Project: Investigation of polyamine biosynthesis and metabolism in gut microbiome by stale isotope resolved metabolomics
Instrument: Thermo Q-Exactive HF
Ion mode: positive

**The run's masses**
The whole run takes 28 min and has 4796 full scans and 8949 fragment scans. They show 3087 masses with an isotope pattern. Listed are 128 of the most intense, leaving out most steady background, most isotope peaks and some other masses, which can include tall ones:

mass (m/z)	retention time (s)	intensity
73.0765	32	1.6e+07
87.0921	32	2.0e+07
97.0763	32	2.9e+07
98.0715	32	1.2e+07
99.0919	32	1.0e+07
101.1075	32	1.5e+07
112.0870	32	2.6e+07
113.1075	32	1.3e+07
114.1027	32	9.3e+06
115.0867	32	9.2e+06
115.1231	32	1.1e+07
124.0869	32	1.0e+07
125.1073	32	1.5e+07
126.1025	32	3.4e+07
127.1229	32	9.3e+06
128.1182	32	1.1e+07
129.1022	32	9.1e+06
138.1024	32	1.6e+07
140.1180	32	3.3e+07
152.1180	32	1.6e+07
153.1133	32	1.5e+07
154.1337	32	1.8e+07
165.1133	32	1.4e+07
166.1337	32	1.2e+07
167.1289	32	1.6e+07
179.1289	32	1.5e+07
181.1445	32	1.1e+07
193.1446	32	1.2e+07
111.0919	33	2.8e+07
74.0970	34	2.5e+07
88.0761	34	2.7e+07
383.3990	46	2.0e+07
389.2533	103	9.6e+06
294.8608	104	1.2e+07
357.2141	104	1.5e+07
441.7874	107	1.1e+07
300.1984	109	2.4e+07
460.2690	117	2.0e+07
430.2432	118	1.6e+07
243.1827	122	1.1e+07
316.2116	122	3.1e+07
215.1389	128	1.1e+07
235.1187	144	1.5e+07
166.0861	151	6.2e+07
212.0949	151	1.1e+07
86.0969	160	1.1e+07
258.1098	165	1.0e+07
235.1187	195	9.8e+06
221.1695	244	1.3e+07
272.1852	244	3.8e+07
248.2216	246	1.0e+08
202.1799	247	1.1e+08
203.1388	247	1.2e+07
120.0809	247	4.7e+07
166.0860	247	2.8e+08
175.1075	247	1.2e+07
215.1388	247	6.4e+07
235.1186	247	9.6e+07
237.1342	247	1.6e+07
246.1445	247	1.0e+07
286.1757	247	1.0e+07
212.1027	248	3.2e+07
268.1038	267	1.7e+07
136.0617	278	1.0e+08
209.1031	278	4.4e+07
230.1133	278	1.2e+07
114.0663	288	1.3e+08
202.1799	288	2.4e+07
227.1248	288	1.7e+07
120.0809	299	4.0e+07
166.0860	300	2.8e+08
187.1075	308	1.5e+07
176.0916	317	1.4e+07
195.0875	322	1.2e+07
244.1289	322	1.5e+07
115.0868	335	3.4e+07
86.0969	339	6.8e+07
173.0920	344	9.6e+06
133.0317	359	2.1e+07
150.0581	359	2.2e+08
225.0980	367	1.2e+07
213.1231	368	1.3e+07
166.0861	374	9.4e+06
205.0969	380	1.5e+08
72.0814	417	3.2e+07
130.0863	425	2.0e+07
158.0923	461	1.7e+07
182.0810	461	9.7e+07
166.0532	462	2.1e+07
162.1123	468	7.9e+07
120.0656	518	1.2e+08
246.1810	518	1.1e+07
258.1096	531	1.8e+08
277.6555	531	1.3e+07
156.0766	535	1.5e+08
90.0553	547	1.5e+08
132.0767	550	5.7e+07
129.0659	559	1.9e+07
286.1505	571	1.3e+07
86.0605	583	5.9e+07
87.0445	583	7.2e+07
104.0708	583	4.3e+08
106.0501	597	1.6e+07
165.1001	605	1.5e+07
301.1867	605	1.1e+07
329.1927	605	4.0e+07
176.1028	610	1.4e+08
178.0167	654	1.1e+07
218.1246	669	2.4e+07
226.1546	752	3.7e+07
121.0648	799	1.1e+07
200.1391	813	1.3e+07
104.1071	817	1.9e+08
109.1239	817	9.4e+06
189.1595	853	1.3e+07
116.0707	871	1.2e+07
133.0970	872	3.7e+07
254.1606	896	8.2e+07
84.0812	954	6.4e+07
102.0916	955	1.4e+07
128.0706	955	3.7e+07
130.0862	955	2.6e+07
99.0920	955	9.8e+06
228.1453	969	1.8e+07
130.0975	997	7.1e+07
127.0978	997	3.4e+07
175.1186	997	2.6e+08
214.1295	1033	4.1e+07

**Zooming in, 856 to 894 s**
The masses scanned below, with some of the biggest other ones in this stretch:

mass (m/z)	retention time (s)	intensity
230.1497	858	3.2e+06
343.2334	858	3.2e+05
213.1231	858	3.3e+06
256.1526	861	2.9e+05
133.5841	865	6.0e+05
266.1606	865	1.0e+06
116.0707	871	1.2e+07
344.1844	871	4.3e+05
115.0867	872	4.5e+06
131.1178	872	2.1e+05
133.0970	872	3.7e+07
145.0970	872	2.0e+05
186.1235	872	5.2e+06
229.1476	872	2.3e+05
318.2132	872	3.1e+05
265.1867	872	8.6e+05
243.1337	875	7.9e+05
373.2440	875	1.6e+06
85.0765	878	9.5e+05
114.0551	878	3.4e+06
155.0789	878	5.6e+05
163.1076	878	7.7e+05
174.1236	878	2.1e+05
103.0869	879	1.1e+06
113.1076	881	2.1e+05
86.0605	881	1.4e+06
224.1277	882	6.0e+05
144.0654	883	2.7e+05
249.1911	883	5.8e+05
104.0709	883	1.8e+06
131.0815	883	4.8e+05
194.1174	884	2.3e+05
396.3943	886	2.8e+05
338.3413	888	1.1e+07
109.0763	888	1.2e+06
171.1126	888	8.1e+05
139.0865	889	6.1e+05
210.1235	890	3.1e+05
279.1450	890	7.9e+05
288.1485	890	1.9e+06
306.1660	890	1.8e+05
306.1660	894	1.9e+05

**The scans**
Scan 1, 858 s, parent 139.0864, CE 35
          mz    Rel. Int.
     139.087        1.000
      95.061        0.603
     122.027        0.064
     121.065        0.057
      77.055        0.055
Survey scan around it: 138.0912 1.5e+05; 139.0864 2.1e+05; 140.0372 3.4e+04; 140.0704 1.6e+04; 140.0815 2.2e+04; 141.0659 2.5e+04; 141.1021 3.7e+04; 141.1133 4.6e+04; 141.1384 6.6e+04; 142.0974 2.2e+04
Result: The ion is C7H11N2O+. Possibly formed in the source.
Fragment ions:
139.087 C7H11N2O+ (precursor)
95.061 C5H7N2+

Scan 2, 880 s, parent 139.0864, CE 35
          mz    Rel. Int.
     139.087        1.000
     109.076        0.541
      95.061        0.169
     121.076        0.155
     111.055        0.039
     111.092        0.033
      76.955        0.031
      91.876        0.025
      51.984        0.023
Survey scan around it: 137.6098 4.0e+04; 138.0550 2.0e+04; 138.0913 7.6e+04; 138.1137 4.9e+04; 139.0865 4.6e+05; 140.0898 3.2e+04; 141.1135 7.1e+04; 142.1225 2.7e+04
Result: The ion is C7H11N2O+.
Fragment ions:
139.087 C7H11N2O+ (precursor)
121.076 C7H9N2+
111.092 C6H11N2+
111.055 C5H7N2O+
109.076 C6H9N2+
95.061 C5H7N2+

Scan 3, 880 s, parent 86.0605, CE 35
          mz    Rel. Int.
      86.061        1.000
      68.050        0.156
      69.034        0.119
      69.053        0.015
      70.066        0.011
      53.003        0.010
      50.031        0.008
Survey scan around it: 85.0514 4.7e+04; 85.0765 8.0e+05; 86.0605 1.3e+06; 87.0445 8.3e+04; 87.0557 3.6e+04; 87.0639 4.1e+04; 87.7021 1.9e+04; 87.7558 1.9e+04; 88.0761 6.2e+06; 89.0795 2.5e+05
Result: The ion is C4H8NO+.
Candidates, with the chance of each:
0.14 gamma-Aminobutyric acid, NCCCC(=O)O as [M+H-H2O]+
0.04 2-Pyrrolidinone, OC1=NCCC1 as [M+H]+
0.82 something else
Fragment ions:
86.061 C4H8NO+ (precursor)
69.034 C4H5O+
68.050 C4H6N+

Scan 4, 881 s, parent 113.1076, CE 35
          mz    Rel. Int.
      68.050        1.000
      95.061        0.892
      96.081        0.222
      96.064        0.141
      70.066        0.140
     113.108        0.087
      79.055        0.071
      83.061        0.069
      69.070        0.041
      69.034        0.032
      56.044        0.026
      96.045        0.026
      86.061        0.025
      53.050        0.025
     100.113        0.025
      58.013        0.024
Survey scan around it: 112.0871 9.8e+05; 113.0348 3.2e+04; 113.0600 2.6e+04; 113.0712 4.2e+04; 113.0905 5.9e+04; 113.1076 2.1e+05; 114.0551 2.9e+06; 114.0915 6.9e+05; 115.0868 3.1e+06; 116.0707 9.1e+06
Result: The ion is C6H13N2+.
Fragment ions:
113.108 C6H13N2+ (precursor)
96.081 C6H10N+
83.061 C4H7N2+
70.066 C4H8N+
69.070 C5H9+
68.050 C4H6N+

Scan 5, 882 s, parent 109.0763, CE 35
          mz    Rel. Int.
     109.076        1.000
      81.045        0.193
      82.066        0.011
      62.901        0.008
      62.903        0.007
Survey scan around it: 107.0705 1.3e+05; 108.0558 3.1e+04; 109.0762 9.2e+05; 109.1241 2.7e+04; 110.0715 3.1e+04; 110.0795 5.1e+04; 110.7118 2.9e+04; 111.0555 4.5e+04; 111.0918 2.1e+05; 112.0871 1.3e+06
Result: The ion is C6H9N2+.
Fragment ions:
109.076 C6H9N2+ (precursor)
82.066 C5H8N+
81.045 C4H5N2+

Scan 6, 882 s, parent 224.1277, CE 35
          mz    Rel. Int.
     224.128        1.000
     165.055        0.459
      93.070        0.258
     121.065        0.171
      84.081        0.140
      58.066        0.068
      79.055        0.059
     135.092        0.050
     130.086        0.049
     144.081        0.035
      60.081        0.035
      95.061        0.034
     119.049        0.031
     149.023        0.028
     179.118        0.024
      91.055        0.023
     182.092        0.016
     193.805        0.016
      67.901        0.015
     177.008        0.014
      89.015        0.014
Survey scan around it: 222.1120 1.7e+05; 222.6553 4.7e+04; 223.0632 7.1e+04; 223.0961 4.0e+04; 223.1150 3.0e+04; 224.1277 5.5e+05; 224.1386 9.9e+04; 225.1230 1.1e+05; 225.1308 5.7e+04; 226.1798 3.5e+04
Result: The ion is C12H18NO3+.
Fragment ions:
224.128 C12H18NO3+ (precursor)
165.055 C9H9O3+
144.081 C10H10N+
130.086 C6H12NO2+
121.065 C8H9O+
119.049 C8H7O+
93.070 C7H9+
91.055 C7H7+
84.081 C5H10N+
79.055 C6H7+
60.081 C3H10N+
58.066 C3H8N+

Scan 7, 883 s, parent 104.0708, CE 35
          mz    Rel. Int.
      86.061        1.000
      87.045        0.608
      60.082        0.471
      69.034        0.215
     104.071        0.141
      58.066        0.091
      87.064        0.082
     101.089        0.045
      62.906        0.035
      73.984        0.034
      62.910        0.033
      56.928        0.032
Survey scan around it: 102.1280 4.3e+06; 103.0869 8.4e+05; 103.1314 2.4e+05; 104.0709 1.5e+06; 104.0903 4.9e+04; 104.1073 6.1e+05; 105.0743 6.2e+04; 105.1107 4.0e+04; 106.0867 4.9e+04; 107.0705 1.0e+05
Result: Likely formula C4H9NO2 ([M+H]+, ion C4H10NO2+).
Candidates for C4H9NO2 [M+H]+, with the chance of each:
0.35 gamma-Aminobutyric acid, NCCCC(=O)O
0.65 something else
Fragment ions:
104.071 C4H10NO2+ (precursor)
87.045 C4H7O2+
86.061 C4H8NO+
69.034 C4H5O+
60.082 C3H10N+
58.066 C3H8N+

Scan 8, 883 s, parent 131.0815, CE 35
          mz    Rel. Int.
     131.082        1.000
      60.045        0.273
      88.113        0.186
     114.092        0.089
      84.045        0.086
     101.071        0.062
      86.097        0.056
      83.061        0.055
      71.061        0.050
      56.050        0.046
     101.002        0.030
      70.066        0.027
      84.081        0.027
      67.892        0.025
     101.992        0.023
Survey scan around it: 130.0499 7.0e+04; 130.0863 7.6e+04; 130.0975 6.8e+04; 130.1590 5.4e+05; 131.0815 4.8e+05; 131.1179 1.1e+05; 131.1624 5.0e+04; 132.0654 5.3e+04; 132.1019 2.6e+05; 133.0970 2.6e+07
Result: The ion is C5H11N2O2+.
Fragment ions:
131.082 C5H11N2O2+ (precursor)
101.071 C4H9N2O+
84.045 C4H6NO+
83.061 C4H7N2+
71.061 C3H7N2+
70.066 C4H8N+
60.045 C2H6NO+
56.050 C3H6N+

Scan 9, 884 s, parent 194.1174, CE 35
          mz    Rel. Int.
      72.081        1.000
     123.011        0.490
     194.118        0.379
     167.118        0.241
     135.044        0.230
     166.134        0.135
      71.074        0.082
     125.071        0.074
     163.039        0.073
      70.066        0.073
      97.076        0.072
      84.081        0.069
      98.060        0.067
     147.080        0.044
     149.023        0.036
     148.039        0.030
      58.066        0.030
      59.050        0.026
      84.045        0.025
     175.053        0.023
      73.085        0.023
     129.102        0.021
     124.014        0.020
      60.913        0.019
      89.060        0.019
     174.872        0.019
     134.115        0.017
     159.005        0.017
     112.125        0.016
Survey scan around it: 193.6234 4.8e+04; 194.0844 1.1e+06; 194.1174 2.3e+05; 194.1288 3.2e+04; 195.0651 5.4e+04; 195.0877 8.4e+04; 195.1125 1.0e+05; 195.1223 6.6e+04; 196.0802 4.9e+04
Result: The ion is C11H16NO2+.
Candidates for C11H15NO2 [M+H]+, with the chance of each:
0.27 3,4-Methylenedioxy-N-methylamphetamine (MDMA), CNC(C)Cc1ccc2c(c1)OCO2
0.06 1,3-Benzodioxolylbutanamine, CCC(N)Cc1ccc2c(c1)OCO2
0.67 something else
Fragment ions:
194.118 C11H16NO2+ (precursor)
147.080 C10H11O+
135.044 C8H7O2+
98.060 C5H8NO+
84.081 C5H10N+
72.081 C4H10N+
70.066 C4H8N+

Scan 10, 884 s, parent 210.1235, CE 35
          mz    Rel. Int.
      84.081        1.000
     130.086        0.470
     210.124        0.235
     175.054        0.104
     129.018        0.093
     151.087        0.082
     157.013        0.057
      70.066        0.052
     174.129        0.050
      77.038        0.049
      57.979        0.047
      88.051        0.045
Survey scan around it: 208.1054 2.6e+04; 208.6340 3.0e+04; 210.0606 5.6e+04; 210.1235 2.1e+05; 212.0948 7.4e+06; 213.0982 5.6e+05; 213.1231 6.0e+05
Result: The ion is C10H16N3O2+.
Fragment ions:
210.124 C10H16N3O2+ (precursor)
151.087 C8H11N2O+
130.086 C6H12NO2+
84.081 C5H10N+
77.038 C6H5+
70.066 C4H8N+

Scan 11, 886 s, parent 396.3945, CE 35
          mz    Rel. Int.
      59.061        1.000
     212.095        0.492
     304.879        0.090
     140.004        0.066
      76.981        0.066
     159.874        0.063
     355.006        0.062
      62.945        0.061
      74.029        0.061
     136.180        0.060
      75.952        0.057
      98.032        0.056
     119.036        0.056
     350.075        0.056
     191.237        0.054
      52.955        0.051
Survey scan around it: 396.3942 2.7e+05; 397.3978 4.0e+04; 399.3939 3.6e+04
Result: The ion is C24H50N3O+. Another ion of the same compound would help confirm this.
Fragment ions:
59.061 C2H7N2+

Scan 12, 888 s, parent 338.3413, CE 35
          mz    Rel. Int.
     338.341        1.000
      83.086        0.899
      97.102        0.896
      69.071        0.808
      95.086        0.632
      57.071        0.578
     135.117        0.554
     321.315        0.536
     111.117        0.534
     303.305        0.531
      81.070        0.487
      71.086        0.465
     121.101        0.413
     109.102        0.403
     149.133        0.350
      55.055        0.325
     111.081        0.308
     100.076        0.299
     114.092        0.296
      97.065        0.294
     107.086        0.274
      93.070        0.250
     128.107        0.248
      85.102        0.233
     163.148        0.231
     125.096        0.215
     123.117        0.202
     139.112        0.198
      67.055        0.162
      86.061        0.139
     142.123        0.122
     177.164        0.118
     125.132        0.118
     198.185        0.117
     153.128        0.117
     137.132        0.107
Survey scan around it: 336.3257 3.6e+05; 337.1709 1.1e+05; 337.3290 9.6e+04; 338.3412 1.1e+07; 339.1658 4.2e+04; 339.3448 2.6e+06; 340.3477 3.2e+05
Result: The ion is C22H44NO+. Likely class: Fatty Acyls.
Fragment ions:
338.341 C22H44NO+ (precursor)
321.315 C22H41O+
303.305 C22H39+
198.185 C12H24NO+
177.164 C13H21+
163.148 C12H19+
153.128 C10H17O+
149.133 C11H17+
142.123 C8H16NO+
139.112 C9H15O+
137.132 C10H17+
135.117 C10H15+
128.107 C7H14NO+
125.132 C9H17+
125.096 C8H13O+
123.117 C9H15+
121.101 C9H13+
114.092 C6H12NO+
111.117 C8H15+
111.081 C7H11O+
109.102 C8H13+
107.086 C8H11+
100.076 C5H10NO+
97.102 C7H13+
97.065 C6H9O+
95.086 C7H11+
93.070 C7H9+
86.061 C4H8NO+
85.102 C6H13+
83.086 C6H11+
81.070 C6H9+
71.086 C5H11+
69.071 C5H9+
67.055 C5H7+
57.071 C4H9+
55.055 C4H7+

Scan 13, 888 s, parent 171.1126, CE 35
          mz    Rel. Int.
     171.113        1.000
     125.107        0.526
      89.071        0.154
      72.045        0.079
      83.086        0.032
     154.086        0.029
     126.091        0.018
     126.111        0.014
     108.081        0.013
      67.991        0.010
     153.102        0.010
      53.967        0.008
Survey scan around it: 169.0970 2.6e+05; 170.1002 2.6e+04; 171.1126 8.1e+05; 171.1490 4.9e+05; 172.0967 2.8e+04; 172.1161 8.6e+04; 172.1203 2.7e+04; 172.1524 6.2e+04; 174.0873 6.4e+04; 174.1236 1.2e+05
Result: Likely formula C8H14N2O2 ([M+H]+, ion C8H15N2O2+). Likely class: Carboxylic acids and derivatives.
Fragment ions:
171.113 C8H15N2O2+ (precursor)
154.086 C8H12NO2+
125.107 C7H13N2+
89.071 C3H9N2O+
83.086 C6H11+
72.045 C3H6NO+

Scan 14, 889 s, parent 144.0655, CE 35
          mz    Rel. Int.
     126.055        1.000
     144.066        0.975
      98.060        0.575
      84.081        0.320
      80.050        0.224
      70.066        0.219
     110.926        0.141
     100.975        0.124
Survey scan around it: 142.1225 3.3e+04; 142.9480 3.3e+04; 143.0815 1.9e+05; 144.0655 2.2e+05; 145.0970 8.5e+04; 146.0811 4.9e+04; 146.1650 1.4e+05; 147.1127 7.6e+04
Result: The ion is C6H10NO3+.
Fragment ions:
144.066 C6H10NO3+ (precursor)
126.055 C6H8NO2+
98.060 C5H8NO+
80.050 C5H6N+
70.066 C4H8N+

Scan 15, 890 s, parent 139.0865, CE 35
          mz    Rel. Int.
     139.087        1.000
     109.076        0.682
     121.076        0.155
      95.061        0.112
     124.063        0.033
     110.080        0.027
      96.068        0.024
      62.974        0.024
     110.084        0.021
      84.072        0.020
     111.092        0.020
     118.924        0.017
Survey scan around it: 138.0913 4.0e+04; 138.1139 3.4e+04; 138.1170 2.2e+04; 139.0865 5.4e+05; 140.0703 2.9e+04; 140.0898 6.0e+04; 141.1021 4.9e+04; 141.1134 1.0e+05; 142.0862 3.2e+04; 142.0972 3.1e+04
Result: The ion is C7H11N2O+.
Fragment ions:
139.087 C7H11N2O+ (precursor)
121.076 C7H9N2+
109.076 C6H9N2+
95.061 C5H7N2+

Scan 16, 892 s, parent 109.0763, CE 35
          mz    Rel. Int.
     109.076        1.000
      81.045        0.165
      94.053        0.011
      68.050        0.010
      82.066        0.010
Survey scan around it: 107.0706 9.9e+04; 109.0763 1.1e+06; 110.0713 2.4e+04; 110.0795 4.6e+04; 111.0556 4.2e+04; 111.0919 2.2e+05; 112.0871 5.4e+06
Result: The ion is C6H9N2+.
Fragment ions:
109.076 C6H9N2+ (precursor)
82.066 C5H8N+
81.045 C4H5N2+
68.050 C4H6N+

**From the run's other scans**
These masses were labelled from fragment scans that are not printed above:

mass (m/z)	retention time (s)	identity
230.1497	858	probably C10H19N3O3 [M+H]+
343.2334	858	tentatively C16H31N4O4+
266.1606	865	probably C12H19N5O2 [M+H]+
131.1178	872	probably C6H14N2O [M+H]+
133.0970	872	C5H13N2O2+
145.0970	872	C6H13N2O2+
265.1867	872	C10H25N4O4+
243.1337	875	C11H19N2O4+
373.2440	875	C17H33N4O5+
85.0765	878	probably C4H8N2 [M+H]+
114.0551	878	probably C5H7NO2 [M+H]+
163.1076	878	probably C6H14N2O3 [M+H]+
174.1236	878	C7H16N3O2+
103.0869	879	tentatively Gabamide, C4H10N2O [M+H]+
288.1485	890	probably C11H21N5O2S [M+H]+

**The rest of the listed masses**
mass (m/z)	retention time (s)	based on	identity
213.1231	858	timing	probably [M+H-NH3]+ of the molecule that gives 230.1497 (C10H19N3O3)
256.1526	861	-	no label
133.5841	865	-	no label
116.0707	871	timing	probably [M+H-NH3]+ of the molecule that gives 133.0970 (C5H12N2O2)
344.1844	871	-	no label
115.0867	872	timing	probably [M+H-H2O]+ of the molecule that gives 133.0970 (C5H12N2O2)
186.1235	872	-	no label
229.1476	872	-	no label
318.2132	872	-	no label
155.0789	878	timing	probably [M+Na]+ of the molecule that gives 133.0970 (C5H12N2O2)
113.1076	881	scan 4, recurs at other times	C6H13N2+ (perhaps background, or a peak's tail)
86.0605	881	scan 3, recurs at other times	C4H8NO+ (perhaps background, or a peak's tail)
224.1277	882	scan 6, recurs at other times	C12H18NO3+ (perhaps background, or a peak's tail)
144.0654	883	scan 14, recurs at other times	C6H10NO3+ (perhaps background, or a peak's tail)
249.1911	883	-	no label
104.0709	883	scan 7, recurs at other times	probably C4H9NO2 [M+H]+ (perhaps background, or a peak's tail)
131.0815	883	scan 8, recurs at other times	C5H11N2O2+ (perhaps background, or a peak's tail)
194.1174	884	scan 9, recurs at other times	C11H16NO2+ (perhaps background, or a peak's tail)
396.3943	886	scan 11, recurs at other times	probably C24H50N3O+ (perhaps background, or a peak's tail)
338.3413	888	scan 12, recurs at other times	C22H44NO+ (perhaps background, or a peak's tail)
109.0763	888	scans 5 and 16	C6H9N2+
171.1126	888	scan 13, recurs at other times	probably C8H14N2O2 [M+H]+ (perhaps background, or a peak's tail)
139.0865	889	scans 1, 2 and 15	C7H11N2O+
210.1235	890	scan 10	C10H16N3O2+
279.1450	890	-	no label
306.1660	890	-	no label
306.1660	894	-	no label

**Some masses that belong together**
- At 858 s, 2 masses probably come from one molecule, C10H19N3O3: 230.1497 [M+H]+ and 213.1231 [M+H-NH3]+.
- At 872 s, 4 masses probably come from one molecule, C5H12N2O2: 133.0970 [M+H]+, 155.0789 [M+Na]+, 115.0867 [M+H-H2O]+ and 116.0707 [M+H-NH3]+.